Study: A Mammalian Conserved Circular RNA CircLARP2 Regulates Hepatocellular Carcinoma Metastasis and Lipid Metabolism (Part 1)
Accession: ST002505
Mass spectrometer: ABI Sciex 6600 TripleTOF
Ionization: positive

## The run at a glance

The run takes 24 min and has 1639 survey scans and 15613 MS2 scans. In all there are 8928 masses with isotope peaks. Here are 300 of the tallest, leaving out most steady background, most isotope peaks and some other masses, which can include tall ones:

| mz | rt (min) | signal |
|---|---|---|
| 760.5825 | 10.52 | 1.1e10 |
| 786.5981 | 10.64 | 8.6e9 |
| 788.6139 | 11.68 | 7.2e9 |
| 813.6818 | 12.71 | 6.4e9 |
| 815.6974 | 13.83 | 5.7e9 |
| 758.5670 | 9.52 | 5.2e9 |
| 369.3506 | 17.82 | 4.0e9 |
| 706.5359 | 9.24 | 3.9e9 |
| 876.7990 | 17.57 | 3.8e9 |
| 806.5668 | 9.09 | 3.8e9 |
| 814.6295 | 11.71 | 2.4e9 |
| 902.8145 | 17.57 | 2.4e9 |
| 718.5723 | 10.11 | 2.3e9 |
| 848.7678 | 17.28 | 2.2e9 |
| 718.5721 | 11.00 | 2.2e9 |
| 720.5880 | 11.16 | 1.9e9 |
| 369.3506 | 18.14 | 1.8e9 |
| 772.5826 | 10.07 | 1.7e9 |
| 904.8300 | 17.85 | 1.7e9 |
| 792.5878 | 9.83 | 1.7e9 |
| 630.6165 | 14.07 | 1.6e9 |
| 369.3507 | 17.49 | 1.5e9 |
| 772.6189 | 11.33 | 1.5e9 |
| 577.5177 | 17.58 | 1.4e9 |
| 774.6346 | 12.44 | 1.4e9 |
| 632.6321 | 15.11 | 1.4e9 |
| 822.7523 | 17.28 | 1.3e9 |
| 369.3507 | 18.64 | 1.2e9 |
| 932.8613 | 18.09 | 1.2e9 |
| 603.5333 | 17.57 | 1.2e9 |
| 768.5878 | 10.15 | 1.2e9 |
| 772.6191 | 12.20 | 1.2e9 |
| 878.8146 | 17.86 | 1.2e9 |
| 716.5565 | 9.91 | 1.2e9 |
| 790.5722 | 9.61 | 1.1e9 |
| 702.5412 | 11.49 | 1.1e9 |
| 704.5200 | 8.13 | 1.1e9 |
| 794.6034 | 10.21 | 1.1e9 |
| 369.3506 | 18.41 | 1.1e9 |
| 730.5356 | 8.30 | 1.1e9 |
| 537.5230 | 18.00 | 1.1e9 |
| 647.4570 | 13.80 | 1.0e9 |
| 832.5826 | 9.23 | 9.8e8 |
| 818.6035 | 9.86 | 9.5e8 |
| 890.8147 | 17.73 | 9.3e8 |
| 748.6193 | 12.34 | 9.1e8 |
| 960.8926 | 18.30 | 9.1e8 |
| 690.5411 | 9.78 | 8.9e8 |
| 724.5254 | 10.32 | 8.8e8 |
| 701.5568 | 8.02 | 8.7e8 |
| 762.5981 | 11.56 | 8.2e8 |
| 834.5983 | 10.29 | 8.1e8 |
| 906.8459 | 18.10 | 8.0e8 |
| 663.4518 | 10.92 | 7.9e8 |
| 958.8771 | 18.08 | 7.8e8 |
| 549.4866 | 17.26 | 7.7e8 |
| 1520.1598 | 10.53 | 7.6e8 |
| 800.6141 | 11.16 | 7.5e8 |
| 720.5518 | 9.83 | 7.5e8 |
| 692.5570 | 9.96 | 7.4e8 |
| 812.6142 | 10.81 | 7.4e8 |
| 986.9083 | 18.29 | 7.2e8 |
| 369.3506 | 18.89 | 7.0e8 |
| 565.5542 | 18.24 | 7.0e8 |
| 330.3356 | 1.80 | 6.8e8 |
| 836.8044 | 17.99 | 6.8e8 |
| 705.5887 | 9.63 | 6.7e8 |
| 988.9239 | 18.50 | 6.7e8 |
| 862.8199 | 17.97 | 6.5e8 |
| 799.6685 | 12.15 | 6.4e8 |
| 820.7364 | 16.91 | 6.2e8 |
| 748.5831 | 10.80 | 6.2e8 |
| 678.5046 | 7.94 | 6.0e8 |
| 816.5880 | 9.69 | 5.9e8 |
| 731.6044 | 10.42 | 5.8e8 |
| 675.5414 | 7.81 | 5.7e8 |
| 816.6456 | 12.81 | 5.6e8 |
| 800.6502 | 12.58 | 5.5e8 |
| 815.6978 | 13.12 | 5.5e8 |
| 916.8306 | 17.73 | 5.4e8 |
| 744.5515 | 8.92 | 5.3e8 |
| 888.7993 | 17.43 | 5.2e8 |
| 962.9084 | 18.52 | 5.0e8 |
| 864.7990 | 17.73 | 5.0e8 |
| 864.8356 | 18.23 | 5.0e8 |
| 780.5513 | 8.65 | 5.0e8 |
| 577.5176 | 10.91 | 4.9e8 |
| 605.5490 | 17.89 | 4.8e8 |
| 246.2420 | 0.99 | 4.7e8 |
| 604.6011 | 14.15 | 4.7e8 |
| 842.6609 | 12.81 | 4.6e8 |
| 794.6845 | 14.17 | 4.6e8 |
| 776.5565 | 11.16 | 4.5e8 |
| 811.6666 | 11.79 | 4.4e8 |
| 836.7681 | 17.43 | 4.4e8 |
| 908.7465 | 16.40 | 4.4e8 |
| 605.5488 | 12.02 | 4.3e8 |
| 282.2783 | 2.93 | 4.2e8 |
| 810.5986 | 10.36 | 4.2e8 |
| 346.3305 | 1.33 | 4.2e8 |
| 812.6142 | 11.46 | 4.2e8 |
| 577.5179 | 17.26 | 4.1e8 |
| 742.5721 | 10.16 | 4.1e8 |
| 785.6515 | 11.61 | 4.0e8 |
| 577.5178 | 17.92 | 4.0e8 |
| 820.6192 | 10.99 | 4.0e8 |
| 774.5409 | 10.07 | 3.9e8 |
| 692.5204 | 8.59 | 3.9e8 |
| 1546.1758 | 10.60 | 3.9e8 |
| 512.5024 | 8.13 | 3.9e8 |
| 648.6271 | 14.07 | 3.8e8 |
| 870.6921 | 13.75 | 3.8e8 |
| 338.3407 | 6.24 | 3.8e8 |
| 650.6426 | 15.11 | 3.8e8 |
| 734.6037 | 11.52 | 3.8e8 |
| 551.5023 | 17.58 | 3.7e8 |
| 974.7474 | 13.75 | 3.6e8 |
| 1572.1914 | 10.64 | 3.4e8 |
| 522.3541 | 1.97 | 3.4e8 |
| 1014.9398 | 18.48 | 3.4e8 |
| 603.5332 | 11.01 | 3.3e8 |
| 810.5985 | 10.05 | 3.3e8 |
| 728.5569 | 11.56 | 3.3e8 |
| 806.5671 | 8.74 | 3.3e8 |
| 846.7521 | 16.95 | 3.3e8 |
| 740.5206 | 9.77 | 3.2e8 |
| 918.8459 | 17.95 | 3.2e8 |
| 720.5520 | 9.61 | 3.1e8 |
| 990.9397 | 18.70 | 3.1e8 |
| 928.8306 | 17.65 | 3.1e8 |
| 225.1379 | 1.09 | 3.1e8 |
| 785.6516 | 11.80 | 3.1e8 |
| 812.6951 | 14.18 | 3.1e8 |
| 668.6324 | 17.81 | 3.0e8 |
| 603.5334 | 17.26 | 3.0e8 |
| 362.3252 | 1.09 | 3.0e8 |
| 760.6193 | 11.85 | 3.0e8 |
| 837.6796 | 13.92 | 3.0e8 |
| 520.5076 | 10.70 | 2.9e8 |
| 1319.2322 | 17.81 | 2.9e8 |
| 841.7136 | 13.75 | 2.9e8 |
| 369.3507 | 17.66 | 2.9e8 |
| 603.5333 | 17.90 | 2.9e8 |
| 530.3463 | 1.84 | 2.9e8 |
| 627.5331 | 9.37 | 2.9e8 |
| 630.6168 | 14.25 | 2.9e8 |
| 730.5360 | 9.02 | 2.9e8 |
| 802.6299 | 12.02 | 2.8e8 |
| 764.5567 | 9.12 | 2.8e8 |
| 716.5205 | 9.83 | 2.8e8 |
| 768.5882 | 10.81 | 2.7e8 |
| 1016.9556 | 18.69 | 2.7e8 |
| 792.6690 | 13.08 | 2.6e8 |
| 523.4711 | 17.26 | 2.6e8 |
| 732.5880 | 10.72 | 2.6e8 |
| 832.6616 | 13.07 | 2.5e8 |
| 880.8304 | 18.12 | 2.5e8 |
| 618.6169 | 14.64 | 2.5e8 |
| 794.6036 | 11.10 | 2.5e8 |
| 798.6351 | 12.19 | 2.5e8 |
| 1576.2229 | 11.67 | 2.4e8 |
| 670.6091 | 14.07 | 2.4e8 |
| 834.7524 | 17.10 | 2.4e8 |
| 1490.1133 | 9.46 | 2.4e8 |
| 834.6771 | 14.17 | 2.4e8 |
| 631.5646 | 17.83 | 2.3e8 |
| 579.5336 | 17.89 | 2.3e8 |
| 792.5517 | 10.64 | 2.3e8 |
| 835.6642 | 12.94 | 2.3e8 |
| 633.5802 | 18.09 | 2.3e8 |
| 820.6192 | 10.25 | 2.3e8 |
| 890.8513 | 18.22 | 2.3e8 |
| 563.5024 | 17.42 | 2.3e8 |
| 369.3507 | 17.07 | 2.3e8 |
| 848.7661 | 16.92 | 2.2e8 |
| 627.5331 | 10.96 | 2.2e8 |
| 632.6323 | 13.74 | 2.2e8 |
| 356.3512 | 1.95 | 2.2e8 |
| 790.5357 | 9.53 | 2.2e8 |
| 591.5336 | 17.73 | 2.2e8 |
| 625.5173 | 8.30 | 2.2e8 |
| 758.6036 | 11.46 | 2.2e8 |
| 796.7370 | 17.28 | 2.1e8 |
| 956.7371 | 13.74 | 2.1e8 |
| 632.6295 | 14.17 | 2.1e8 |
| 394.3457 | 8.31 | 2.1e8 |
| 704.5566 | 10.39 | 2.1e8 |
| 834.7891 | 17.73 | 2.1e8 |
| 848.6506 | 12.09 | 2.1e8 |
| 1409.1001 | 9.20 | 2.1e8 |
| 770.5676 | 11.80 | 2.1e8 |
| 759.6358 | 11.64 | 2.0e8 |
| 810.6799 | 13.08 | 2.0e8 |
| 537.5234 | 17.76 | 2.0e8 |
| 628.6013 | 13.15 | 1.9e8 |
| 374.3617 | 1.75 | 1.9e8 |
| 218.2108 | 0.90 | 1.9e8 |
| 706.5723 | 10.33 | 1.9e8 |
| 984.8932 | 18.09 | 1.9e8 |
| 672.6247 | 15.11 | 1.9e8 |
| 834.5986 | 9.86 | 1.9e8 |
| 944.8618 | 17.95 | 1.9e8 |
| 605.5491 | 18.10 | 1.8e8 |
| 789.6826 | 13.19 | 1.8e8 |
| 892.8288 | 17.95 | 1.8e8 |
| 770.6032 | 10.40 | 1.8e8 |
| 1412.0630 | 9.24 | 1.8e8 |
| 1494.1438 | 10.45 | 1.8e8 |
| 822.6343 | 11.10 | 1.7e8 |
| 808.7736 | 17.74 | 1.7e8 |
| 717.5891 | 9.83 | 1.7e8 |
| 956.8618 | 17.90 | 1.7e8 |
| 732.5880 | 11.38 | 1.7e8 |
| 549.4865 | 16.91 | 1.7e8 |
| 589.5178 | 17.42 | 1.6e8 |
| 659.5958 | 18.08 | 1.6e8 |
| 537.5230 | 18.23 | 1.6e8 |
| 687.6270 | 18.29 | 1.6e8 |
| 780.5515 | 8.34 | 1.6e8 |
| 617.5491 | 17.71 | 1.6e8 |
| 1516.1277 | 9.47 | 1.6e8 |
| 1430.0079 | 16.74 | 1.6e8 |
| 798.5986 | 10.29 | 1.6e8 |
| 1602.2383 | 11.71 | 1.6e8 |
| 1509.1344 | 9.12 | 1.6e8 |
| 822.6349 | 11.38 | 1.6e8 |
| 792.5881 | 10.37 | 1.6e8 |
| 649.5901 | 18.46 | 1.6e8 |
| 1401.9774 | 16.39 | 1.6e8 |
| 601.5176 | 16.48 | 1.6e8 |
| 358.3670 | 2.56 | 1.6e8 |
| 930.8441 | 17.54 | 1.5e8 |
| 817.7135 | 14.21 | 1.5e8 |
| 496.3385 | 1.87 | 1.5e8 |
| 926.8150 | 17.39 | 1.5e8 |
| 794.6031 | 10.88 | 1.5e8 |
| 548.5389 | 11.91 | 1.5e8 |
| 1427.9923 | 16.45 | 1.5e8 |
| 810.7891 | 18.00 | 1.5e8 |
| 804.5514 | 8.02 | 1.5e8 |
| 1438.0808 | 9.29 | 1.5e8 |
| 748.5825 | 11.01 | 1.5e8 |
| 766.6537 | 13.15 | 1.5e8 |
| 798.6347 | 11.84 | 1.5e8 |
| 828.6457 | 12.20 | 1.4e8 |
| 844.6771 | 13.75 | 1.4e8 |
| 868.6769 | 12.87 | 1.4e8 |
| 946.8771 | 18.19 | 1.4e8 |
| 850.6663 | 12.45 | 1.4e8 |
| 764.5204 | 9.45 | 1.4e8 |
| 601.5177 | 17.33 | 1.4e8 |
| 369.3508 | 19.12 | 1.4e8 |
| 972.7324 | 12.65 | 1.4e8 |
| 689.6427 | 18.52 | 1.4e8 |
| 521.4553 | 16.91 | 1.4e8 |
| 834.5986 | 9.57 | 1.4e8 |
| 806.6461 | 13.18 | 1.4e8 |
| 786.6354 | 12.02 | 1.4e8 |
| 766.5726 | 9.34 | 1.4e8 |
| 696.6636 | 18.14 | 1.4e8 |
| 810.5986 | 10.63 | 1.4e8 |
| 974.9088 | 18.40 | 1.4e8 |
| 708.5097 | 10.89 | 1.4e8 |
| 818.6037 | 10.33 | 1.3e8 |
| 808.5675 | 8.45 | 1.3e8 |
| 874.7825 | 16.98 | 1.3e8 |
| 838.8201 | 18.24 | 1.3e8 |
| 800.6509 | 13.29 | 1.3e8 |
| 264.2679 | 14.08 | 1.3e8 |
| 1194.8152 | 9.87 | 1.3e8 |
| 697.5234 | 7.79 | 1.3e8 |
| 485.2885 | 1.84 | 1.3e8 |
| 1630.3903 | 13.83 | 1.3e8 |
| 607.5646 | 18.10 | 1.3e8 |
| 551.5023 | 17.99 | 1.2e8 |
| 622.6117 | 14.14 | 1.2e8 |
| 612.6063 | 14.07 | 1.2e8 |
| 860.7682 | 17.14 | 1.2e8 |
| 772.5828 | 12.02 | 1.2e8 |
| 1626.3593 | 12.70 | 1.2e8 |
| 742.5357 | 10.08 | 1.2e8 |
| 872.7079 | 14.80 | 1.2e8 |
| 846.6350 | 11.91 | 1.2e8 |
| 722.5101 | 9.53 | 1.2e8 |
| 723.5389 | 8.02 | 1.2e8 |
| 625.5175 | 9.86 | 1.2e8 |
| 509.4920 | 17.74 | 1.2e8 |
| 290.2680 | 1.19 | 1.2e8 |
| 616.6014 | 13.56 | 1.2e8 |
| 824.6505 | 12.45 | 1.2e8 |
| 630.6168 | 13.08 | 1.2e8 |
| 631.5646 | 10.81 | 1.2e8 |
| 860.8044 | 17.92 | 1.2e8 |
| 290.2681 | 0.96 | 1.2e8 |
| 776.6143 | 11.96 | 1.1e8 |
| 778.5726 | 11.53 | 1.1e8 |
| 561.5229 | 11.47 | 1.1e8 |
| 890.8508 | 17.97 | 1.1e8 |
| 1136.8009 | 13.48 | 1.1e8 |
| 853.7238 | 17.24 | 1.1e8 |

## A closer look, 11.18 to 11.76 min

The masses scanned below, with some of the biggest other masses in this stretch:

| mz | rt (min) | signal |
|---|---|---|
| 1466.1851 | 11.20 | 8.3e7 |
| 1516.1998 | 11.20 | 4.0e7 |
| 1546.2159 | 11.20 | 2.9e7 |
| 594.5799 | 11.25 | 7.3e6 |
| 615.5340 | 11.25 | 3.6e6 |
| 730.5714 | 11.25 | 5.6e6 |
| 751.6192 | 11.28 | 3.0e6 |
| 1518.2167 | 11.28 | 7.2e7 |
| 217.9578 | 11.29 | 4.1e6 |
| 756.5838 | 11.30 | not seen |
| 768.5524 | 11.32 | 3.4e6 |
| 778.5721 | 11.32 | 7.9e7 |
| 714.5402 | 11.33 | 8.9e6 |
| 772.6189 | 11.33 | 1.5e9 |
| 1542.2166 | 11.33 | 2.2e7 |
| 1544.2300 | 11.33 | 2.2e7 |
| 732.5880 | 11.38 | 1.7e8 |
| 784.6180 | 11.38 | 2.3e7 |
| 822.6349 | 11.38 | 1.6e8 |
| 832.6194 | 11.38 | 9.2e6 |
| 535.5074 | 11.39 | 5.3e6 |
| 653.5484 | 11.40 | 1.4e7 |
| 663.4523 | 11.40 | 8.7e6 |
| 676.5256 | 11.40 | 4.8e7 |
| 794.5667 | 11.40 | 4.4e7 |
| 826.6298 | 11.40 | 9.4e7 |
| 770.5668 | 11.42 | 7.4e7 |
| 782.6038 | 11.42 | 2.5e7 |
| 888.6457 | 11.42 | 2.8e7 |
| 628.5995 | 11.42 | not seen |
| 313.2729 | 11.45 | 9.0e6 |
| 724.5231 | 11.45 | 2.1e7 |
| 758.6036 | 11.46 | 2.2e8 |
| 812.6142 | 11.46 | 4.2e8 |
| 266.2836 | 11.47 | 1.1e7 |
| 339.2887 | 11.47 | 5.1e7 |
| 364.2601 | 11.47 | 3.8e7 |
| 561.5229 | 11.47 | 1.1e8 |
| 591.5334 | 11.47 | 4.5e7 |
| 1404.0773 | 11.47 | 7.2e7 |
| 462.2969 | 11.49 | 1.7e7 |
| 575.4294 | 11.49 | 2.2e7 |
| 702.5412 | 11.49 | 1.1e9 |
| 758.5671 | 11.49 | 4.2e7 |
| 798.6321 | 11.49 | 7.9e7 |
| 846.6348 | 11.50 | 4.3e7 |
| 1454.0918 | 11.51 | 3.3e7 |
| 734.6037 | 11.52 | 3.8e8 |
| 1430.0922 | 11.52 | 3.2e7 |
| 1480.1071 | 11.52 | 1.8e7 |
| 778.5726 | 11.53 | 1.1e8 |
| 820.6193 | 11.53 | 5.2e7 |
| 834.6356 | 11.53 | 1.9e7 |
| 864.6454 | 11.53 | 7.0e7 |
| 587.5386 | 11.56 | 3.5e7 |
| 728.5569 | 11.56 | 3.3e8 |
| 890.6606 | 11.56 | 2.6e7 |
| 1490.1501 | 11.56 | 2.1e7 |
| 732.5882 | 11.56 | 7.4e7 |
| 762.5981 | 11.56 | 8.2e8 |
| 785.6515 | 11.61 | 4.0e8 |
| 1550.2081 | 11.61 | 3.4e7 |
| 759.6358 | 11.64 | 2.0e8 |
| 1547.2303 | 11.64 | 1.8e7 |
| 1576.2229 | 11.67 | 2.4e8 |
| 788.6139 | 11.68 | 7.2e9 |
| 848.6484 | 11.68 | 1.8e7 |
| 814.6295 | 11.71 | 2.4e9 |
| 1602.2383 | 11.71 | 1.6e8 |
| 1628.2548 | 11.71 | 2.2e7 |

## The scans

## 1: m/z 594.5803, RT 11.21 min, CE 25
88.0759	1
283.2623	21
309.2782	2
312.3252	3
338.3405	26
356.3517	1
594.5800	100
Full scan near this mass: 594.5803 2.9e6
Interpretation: The ion is C38H76NO3+.

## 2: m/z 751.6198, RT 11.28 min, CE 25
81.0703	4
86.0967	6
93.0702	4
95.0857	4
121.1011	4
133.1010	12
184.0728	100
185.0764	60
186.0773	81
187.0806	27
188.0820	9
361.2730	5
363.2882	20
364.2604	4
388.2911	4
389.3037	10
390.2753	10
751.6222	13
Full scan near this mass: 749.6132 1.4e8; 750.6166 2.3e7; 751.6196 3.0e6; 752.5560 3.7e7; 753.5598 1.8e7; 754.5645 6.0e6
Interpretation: Small ions: 133.1010 C10H13+, 86.0967 C5H12N+. No formula scored well. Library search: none.

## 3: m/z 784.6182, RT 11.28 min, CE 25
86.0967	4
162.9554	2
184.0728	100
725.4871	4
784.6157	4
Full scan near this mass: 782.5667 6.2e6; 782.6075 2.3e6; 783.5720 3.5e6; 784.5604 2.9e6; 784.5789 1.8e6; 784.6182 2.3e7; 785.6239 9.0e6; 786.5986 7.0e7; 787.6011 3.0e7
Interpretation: The ion is C45H87NO7P+. A better scan would help confirm this. Confidence 0.91.
Assigned peaks: m/z 86.0967 C5H12N+ | m/z 184.0728 C5H15NO4P+ | m/z 784.6157 precursor

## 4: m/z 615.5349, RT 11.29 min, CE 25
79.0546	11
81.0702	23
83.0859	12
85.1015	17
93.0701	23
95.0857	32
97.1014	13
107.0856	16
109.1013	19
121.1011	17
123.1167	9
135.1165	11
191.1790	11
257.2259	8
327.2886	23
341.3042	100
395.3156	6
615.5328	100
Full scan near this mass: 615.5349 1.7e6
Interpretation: Ion formula probably C40H71O4+. Confidence 0.87.
Assigned peaks: m/z 79.0546 C6H7+ | m/z 81.0702 C6H9+ | m/z 83.0859 C6H11+ | m/z 85.1015 C6H13+ | m/z 93.0701 C7H9+ | m/z 95.0857 C7H11+ | m/z 97.1014 C7H13+ | m/z 107.0856 C8H11+ | m/z 109.1013 C8H13+ | m/z 121.1011 C9H13+ | m/z 123.1167 C9H15+ | m/z 135.1165 C10H15+ | m/z 191.1790 C14H23+ | m/z 257.2259 C19H29+ | m/z 327.2886 C20H39O3+ | m/z 341.3042 C21H41O3+ | m/z 395.3156 C24H43O4+ | m/z 615.5328 precursor

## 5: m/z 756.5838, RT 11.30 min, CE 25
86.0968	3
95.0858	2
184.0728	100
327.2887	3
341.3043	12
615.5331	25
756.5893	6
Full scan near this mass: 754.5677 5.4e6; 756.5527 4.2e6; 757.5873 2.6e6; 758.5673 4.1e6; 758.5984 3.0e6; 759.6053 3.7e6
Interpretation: Ion formula probably C41H84NNaO7P+. This ion alone may not settle the call. Confidence 0.68.
Assigned peaks: m/z 341.3043 C21H41O3+ | m/z 756.5893 precursor

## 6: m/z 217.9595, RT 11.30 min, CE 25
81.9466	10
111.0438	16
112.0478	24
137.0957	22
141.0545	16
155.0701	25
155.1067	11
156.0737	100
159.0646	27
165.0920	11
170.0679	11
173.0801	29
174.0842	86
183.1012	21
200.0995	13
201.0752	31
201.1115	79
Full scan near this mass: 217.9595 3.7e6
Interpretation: No formula scored well. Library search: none.

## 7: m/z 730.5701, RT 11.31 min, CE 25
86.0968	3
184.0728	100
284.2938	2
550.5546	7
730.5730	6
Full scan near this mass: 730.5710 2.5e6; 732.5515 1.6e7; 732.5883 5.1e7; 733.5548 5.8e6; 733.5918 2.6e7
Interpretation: Ion formula probably C41H81NO7P+. A better scan would help confirm this. Confidence 0.82.
Assigned peaks: m/z 184.0728 C5H15NO4P+ | m/z 550.5546 C36H72NO2+ | m/z 730.5730 precursor

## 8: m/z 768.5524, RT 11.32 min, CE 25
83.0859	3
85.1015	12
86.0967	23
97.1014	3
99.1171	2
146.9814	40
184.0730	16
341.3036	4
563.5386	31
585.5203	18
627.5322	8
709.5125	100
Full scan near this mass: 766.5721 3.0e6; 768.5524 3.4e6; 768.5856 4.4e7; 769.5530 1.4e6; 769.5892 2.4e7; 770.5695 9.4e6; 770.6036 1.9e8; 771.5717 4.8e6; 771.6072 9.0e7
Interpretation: Ion formula probably C43H79NO8P+. The spectrum may be mixed.

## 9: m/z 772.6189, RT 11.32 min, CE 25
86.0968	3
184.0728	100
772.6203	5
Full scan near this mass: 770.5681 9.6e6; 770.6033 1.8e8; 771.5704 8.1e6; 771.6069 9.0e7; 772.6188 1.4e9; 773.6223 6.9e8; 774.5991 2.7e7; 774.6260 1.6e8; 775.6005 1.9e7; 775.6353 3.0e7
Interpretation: Lipid PC O-36:2 (C44H86NO7P, [M+H]+); chains and positions are not fixed. Confidence 0.97.
Assigned peaks: m/z 184.0728 C5H15NO4P+ | m/z 772.6203 precursor

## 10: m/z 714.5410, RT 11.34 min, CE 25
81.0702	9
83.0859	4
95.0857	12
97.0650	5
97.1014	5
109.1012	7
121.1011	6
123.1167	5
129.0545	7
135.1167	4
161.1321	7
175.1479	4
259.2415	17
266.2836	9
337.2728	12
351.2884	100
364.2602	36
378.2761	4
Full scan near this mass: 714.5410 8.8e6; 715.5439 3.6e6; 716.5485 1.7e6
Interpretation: The ion is C40H77NO7P+.

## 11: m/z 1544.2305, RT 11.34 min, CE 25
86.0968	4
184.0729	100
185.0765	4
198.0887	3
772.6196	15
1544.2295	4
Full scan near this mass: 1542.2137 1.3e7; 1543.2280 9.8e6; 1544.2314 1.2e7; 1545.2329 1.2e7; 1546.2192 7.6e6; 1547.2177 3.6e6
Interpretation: Appears at about the same time as scan 9, and together they fit one molecule, C44H86NO7P, as [M+H]+ there and [2M+H]+ here. Likely the lipid PC O-36:2 (C44H86NO7P, [2M+H]+). This ion alone may not settle the call. Confidence 0.83.
Assigned peaks: m/z 184.0729 C5H15NO4P+ | m/z 1544.2295 precursor

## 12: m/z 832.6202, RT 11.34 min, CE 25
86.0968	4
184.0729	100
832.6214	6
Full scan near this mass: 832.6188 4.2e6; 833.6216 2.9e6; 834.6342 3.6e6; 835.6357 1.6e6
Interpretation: Ion C49H87NO7P+, likely [M+H]+ of C49H86NO7P; structure open. Confidence 0.87. Likely class: Glycerophospholipids.
Assigned peaks: m/z 86.0968 C5H12N+ | m/z 184.0729 C5H15NO4P+ | m/z 832.6214 precursor

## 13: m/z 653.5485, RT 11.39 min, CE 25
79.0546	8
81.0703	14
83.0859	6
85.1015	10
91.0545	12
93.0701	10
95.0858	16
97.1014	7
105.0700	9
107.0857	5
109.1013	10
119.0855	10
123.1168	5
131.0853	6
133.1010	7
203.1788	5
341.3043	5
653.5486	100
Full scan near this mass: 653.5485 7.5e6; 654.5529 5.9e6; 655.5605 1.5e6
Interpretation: Ion formula probably C43H73O4+. Confidence 0.88.
Assigned peaks: m/z 79.0546 C6H7+ | m/z 81.0703 C6H9+ | m/z 83.0859 C6H11+ | m/z 85.1015 C6H13+ | m/z 91.0545 C7H7+ | m/z 93.0701 C7H9+ | m/z 95.0858 C7H11+ | m/z 97.1014 C7H13+ | m/z 105.0700 C8H9+ | m/z 107.0857 C8H11+ | m/z 109.1013 C8H13+ | m/z 119.0855 C9H11+ | m/z 123.1168 C9H15+ | m/z 131.0853 C10H11+ | m/z 133.1010 C10H13+ | m/z 203.1788 C15H23+ | m/z 341.3043 C21H41O3+ | m/z 653.5486 precursor

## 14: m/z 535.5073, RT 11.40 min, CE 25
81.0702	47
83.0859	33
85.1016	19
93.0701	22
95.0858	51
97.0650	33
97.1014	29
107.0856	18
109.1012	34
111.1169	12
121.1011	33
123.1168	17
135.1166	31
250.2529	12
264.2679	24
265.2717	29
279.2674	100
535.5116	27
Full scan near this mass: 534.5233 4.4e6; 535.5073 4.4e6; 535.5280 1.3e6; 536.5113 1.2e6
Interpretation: Small ions: 135.1166 C10H15+, 123.1168 C9H15+, 121.1011 C9H13+, 111.1169 C8H15+, 109.1012 C8H13+, 107.0856 C8H11+, 97.1014 C7H13+, 97.0650 C6H9O+, 95.0858 C7H11+, 93.0701 C7H9+, 85.1016 C6H13+, 83.0859 C6H11+, 81.0702 C6H9+. No formula scored well. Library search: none.

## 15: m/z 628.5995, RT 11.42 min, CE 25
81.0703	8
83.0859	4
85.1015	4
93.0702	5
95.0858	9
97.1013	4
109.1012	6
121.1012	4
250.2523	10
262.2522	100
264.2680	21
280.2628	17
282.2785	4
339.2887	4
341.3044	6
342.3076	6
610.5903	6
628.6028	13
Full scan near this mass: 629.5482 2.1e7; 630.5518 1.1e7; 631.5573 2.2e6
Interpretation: A weak lead: Cer 42:3;O2, C42H79NO3, [M+H-H2O]+. Confidence 0.59.
Assigned peaks: m/z 81.0703 C6H9+ | m/z 85.1015 C6H13+ | m/z 93.0702 C7H9+ | m/z 95.0858 C7H11+ | m/z 109.1012 C8H13+ | m/z 250.2523 C17H32N+ | m/z 262.2522 C18H32N+ | m/z 264.2680 C18H34N+ | m/z 280.2628 C18H34NO+ | m/z 628.6028 precursor

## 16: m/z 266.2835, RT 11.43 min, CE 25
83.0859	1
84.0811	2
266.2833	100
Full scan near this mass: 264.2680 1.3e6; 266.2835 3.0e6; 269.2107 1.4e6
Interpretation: The ion is C18H36N+. Confidence 1.00.
Assigned peaks: m/z 83.0859 C6H11+ | m/z 84.0811 C5H10N+ | m/z 266.2833 precursor

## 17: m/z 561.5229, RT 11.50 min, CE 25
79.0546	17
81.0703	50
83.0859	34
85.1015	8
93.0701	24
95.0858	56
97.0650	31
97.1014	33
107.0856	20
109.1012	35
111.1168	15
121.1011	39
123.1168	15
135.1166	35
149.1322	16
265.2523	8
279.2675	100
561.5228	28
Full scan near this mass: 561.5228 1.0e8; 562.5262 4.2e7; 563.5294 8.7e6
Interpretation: Ion C37H69O3+, likely [M+H]+ of C37H68O3; structure open. Confidence 0.80.
Assigned peaks: m/z 79.0546 C6H7+ | m/z 81.0703 C6H9+ | m/z 83.0859 C6H11+ | m/z 85.1015 C6H13+ | m/z 93.0701 C7H9+ | m/z 95.0858 C7H11+ | m/z 97.0650 C6H9O+ | m/z 97.1014 C7H13+ | m/z 107.0856 C8H11+ | m/z 109.1012 C8H13+ | m/z 111.1168 C8H15+ | m/z 121.1011 C9H13+ | m/z 123.1168 C9H15+ | m/z 135.1166 C10H15+ | m/z 149.1322 C11H17+ | m/z 265.2523 C18H33O+ | m/z 279.2675 C19H35O+ | m/z 561.5228 precursor

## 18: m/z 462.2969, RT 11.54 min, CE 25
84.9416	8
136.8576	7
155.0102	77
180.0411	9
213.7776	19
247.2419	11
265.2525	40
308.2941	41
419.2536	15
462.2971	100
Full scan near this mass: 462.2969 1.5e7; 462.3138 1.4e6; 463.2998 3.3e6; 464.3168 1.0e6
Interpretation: Ion formula probably C23H45NO6P+. This ion alone may not settle the call. Confidence 0.81.
Assigned peaks: m/z 155.0102 C3H8O5P+ | m/z 247.2419 C18H31+ | m/z 265.2525 C18H33O+ | m/z 308.2941 C20H38NO+ | m/z 462.2971 precursor

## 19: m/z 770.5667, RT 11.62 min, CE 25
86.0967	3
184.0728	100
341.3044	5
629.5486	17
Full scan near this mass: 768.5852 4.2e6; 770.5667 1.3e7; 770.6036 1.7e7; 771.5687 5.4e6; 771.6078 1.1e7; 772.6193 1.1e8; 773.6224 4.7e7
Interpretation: The ion is C43H81NO8P+. Confidence 1.00. Likely class: Glycerophospholipids.
Assigned peaks: m/z 184.0728 C5H15NO4P+ | m/z 341.3044 C21H41O3+ | m/z 629.5486 C41H73O4+

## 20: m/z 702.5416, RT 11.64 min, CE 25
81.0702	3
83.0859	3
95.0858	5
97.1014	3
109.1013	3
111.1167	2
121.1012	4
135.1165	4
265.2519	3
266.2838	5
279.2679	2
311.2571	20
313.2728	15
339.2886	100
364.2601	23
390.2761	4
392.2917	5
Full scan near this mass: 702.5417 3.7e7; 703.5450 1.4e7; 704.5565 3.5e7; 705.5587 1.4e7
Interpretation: The ion is C39H77NO7P+. Confidence 0.99.
Assigned peaks: m/z 95.0858 C7H11+ | m/z 121.1012 C9H13+ | m/z 266.2838 C18H36N+ | m/z 339.2886 C21H39O3+ | m/z 364.2601 C22H36O4+• | m/z 392.2917 C20H43NO4P+

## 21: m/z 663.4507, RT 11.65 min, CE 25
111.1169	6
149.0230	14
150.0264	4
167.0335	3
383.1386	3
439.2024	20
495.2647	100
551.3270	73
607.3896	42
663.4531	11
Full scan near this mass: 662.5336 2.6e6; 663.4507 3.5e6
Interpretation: Tris(2,4-di-tert-butylphenyl)phosphate, C42H63O4P, [M+H]+, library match (level 2). SMILES CC(C)(C)c1ccc(OP(=O)(Oc2ccc(C(C)(C)C)cc2C(C)(C)C)Oc2ccc(C(C)(C)C)cc2C(C)(C)C)c(C(C)(C)C)c1 No standard was run, so an isomer is possible.
Assigned peaks: m/z 439.2024 C26H32O4P+ | m/z 495.2647 C30H40O4P+ | m/z 551.3270 C34H48O4P+ | m/z 607.3896 C38H56O4P+ loss of C4H8 | m/z 663.4531 precursor

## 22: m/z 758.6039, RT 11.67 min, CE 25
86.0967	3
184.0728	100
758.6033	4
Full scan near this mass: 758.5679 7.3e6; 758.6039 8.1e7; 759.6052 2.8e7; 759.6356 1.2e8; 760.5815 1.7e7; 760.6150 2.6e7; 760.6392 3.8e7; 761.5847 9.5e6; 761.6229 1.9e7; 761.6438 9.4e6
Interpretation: Ion C43H85NO7P+, likely [M+H]+ of C43H84NO7P; structure open. Confidence 0.98.
Assigned peaks: m/z 184.0728 C5H15NO4P+ | m/z 758.6033 precursor

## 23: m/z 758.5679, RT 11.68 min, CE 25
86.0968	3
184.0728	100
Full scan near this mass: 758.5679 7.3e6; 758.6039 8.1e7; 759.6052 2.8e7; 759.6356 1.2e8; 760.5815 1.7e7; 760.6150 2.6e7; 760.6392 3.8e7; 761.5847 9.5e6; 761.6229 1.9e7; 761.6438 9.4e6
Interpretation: Lipid PC 34:2 (C42H80NO8P, [M+H]+); chains and positions are not fixed. Confidence 0.99.
Assigned peaks: m/z 184.0728 C5H15NO4P+

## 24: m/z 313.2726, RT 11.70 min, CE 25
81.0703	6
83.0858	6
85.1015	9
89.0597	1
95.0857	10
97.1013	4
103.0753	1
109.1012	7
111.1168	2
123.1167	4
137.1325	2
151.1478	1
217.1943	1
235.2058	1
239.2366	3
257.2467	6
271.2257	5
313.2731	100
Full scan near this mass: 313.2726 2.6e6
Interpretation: The ion is C19H37O3+. May be an in-source fragment. Confidence 1.00.
Assigned peaks: m/z 81.0703 C6H9+ | m/z 83.0858 C6H11+ | m/z 85.1015 C6H13+ | m/z 95.0857 C7H11+ | m/z 97.1013 C7H13+ | m/z 103.0753 C5H11O2+ | m/z 109.1012 C8H13+ | m/z 111.1168 C8H15+ | m/z 123.1167 C9H15+ | m/z 137.1325 C10H17+ | m/z 151.1478 C11H19+ | m/z 217.1943 C16H25+ | m/z 235.2058 C16H27O+ | m/z 239.2366 C16H31O+ loss of C3H6O2 | m/z 257.2467 C16H33O2+ loss of C3H4O | m/z 313.2731 precursor

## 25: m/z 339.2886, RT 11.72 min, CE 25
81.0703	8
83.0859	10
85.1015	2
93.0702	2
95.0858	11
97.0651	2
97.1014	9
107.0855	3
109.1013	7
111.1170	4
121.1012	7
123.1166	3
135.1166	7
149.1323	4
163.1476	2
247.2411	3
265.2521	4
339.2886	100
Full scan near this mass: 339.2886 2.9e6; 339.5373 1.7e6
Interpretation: Elutes with scan 20, whose fragments include this mass, so it may be a piece broken off in the ion source. Without that clue: The ion is C21H39O3+. Confidence 1.00.
Assigned peaks: m/z 81.0703 C6H9+ | m/z 83.0859 C6H11+ | m/z 85.1015 C6H13+ | m/z 93.0702 C7H9+ | m/z 95.0858 C7H11+ | m/z 97.0651 C6H9O+ | m/z 97.1014 C7H13+ | m/z 107.0855 C8H11+ | m/z 109.1013 C8H13+ | m/z 111.1170 C8H15+ | m/z 121.1012 C9H13+ | m/z 123.1166 C9H15+ | m/z 135.1166 C10H15+ | m/z 149.1323 C11H17+ | m/z 163.1476 C12H19+ | m/z 265.2521 C18H33O+ loss of C3H6O2 | m/z 339.2886 precursor

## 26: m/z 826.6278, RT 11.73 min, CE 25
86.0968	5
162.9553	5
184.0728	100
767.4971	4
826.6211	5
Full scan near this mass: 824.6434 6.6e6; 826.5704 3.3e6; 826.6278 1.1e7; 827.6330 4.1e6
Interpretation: The ion is C47H89NO8P+. Confidence 0.91. Likely class: Glycerophospholipids.
Assigned peaks: m/z 86.0968 C5H12N+ | m/z 184.0728 C5H15NO4P+

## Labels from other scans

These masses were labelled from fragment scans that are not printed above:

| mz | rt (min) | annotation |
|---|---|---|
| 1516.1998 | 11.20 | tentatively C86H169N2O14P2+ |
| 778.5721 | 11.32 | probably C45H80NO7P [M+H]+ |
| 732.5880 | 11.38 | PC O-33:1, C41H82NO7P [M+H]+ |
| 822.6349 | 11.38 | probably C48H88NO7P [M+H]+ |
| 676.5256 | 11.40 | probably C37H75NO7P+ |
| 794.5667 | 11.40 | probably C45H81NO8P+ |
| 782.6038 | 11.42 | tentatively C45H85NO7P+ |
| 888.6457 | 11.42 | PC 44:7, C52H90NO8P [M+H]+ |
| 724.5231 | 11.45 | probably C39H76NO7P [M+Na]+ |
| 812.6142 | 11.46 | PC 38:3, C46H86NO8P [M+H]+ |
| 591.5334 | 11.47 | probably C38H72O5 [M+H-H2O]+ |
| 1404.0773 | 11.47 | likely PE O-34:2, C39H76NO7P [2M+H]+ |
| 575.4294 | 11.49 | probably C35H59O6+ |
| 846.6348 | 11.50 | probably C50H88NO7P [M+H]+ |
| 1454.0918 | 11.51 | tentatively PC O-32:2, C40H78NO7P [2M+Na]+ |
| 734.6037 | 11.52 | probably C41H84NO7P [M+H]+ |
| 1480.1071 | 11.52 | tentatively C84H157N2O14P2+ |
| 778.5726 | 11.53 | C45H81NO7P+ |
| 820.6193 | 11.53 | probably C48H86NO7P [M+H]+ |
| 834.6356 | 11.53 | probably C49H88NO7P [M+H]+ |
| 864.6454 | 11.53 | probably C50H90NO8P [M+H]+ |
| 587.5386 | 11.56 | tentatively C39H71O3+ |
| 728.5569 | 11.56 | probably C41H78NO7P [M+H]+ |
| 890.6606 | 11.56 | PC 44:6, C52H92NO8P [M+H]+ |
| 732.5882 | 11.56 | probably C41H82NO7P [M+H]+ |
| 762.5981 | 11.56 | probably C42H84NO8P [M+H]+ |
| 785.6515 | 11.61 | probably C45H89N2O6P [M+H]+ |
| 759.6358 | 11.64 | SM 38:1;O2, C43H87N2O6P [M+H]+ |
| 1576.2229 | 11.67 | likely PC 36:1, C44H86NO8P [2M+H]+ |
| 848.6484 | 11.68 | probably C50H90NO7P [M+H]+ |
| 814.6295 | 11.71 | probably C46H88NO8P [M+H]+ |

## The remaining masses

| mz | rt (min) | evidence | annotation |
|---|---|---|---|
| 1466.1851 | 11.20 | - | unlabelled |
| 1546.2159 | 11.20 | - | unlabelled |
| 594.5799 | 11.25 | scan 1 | probably C38H76NO3+ |
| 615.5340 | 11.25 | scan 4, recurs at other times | tentatively C40H71O4+ (perhaps background, or a peak's tail) |
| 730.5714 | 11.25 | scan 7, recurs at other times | tentatively C41H81NO7P+ (perhaps background, or a peak's tail) |
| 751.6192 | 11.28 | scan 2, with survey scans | probably an isotope peak of 746.6032 |
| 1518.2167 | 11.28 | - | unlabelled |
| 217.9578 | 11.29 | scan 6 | unlabelled |
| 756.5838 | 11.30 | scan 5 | tentatively C41H84NNaO7P+ (not in the survey scan, so doubtful) |
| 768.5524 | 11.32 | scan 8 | tentatively C43H79NO8P+ (the spectrum may be mixed) |
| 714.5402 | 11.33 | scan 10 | probably C40H77NO7P+ |
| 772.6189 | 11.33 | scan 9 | PC O-36:2, C44H86NO7P [M+H]+ |
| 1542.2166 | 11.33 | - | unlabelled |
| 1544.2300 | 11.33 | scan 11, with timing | probably [2M+H]+ of the molecule that gives 772.6189 (PC O-36:2) |
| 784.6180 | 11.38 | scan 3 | probably C45H87NO7P+ |
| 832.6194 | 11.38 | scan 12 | probably C49H86NO7P [M+H]+ |
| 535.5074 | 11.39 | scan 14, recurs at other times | unlabelled (perhaps background, or a peak's tail) |
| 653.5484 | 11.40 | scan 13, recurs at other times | tentatively C43H73O4+ (perhaps background, or a peak's tail) |
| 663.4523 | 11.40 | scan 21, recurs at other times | putatively Tris(2,4-di-tert-butylphenyl)phosphate, C42H63O4P [M+H]+, usually a lab contaminant (perhaps background, or a peak's tail) |
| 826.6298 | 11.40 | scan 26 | C47H89NO8P+ |
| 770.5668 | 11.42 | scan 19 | C43H81NO8P+ |
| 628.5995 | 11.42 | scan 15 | tentatively Cer 42:3;O2, C42H79NO3 [M+H-H2O]+ (not in the survey scan, so doubtful) |
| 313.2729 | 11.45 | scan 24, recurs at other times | C19H37O3+ (perhaps background, or a peak's tail) |
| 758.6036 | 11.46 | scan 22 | probably C43H84NO7P [M+H]+ |
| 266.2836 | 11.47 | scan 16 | C18H36N+ |
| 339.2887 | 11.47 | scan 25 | C21H39O3+ |
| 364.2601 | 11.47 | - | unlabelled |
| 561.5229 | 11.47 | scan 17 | probably C37H68O3 [M+H]+ |
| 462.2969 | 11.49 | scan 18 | tentatively C23H45NO6P+ |
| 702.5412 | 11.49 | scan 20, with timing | probably [M+H]+ of the molecule that gives 1404.0773 (likely PE O-34:2) |
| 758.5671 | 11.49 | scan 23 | PC 34:2, C42H80NO8P [M+H]+ |
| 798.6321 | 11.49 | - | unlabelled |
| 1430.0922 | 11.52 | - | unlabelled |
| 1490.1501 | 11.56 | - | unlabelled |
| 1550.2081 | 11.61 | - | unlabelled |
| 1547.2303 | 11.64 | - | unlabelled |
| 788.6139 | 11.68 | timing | probably [M+H]+ of the molecule that gives 1576.2229 (likely PC 36:1) |
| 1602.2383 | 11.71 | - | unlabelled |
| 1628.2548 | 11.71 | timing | probably [2M+H]+ of the molecule that gives 814.6295 (C46H88NO8P) |

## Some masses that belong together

- At 11.33 min, 2 masses probably come from one molecule, PC O-36:2 (C44H86NO7P): 772.6189 [M+H]+ and 1544.2300 [2M+H]+.
- At 11.47 min, 2 masses probably come from one molecule, likely PE O-34:2 (C39H76NO7P): 1404.0773 [2M+H]+ and 702.5412 [M+H]+.
- At 11.67 min, 2 masses probably come from one molecule, likely PC 36:1 (C44H86NO8P): 1576.2229 [2M+H]+ and 788.6139 [M+H]+.
- At 11.71 min, 2 masses probably come from one molecule, C46H88NO8P: 814.6295 [M+H]+ and 1628.2548 [2M+H]+.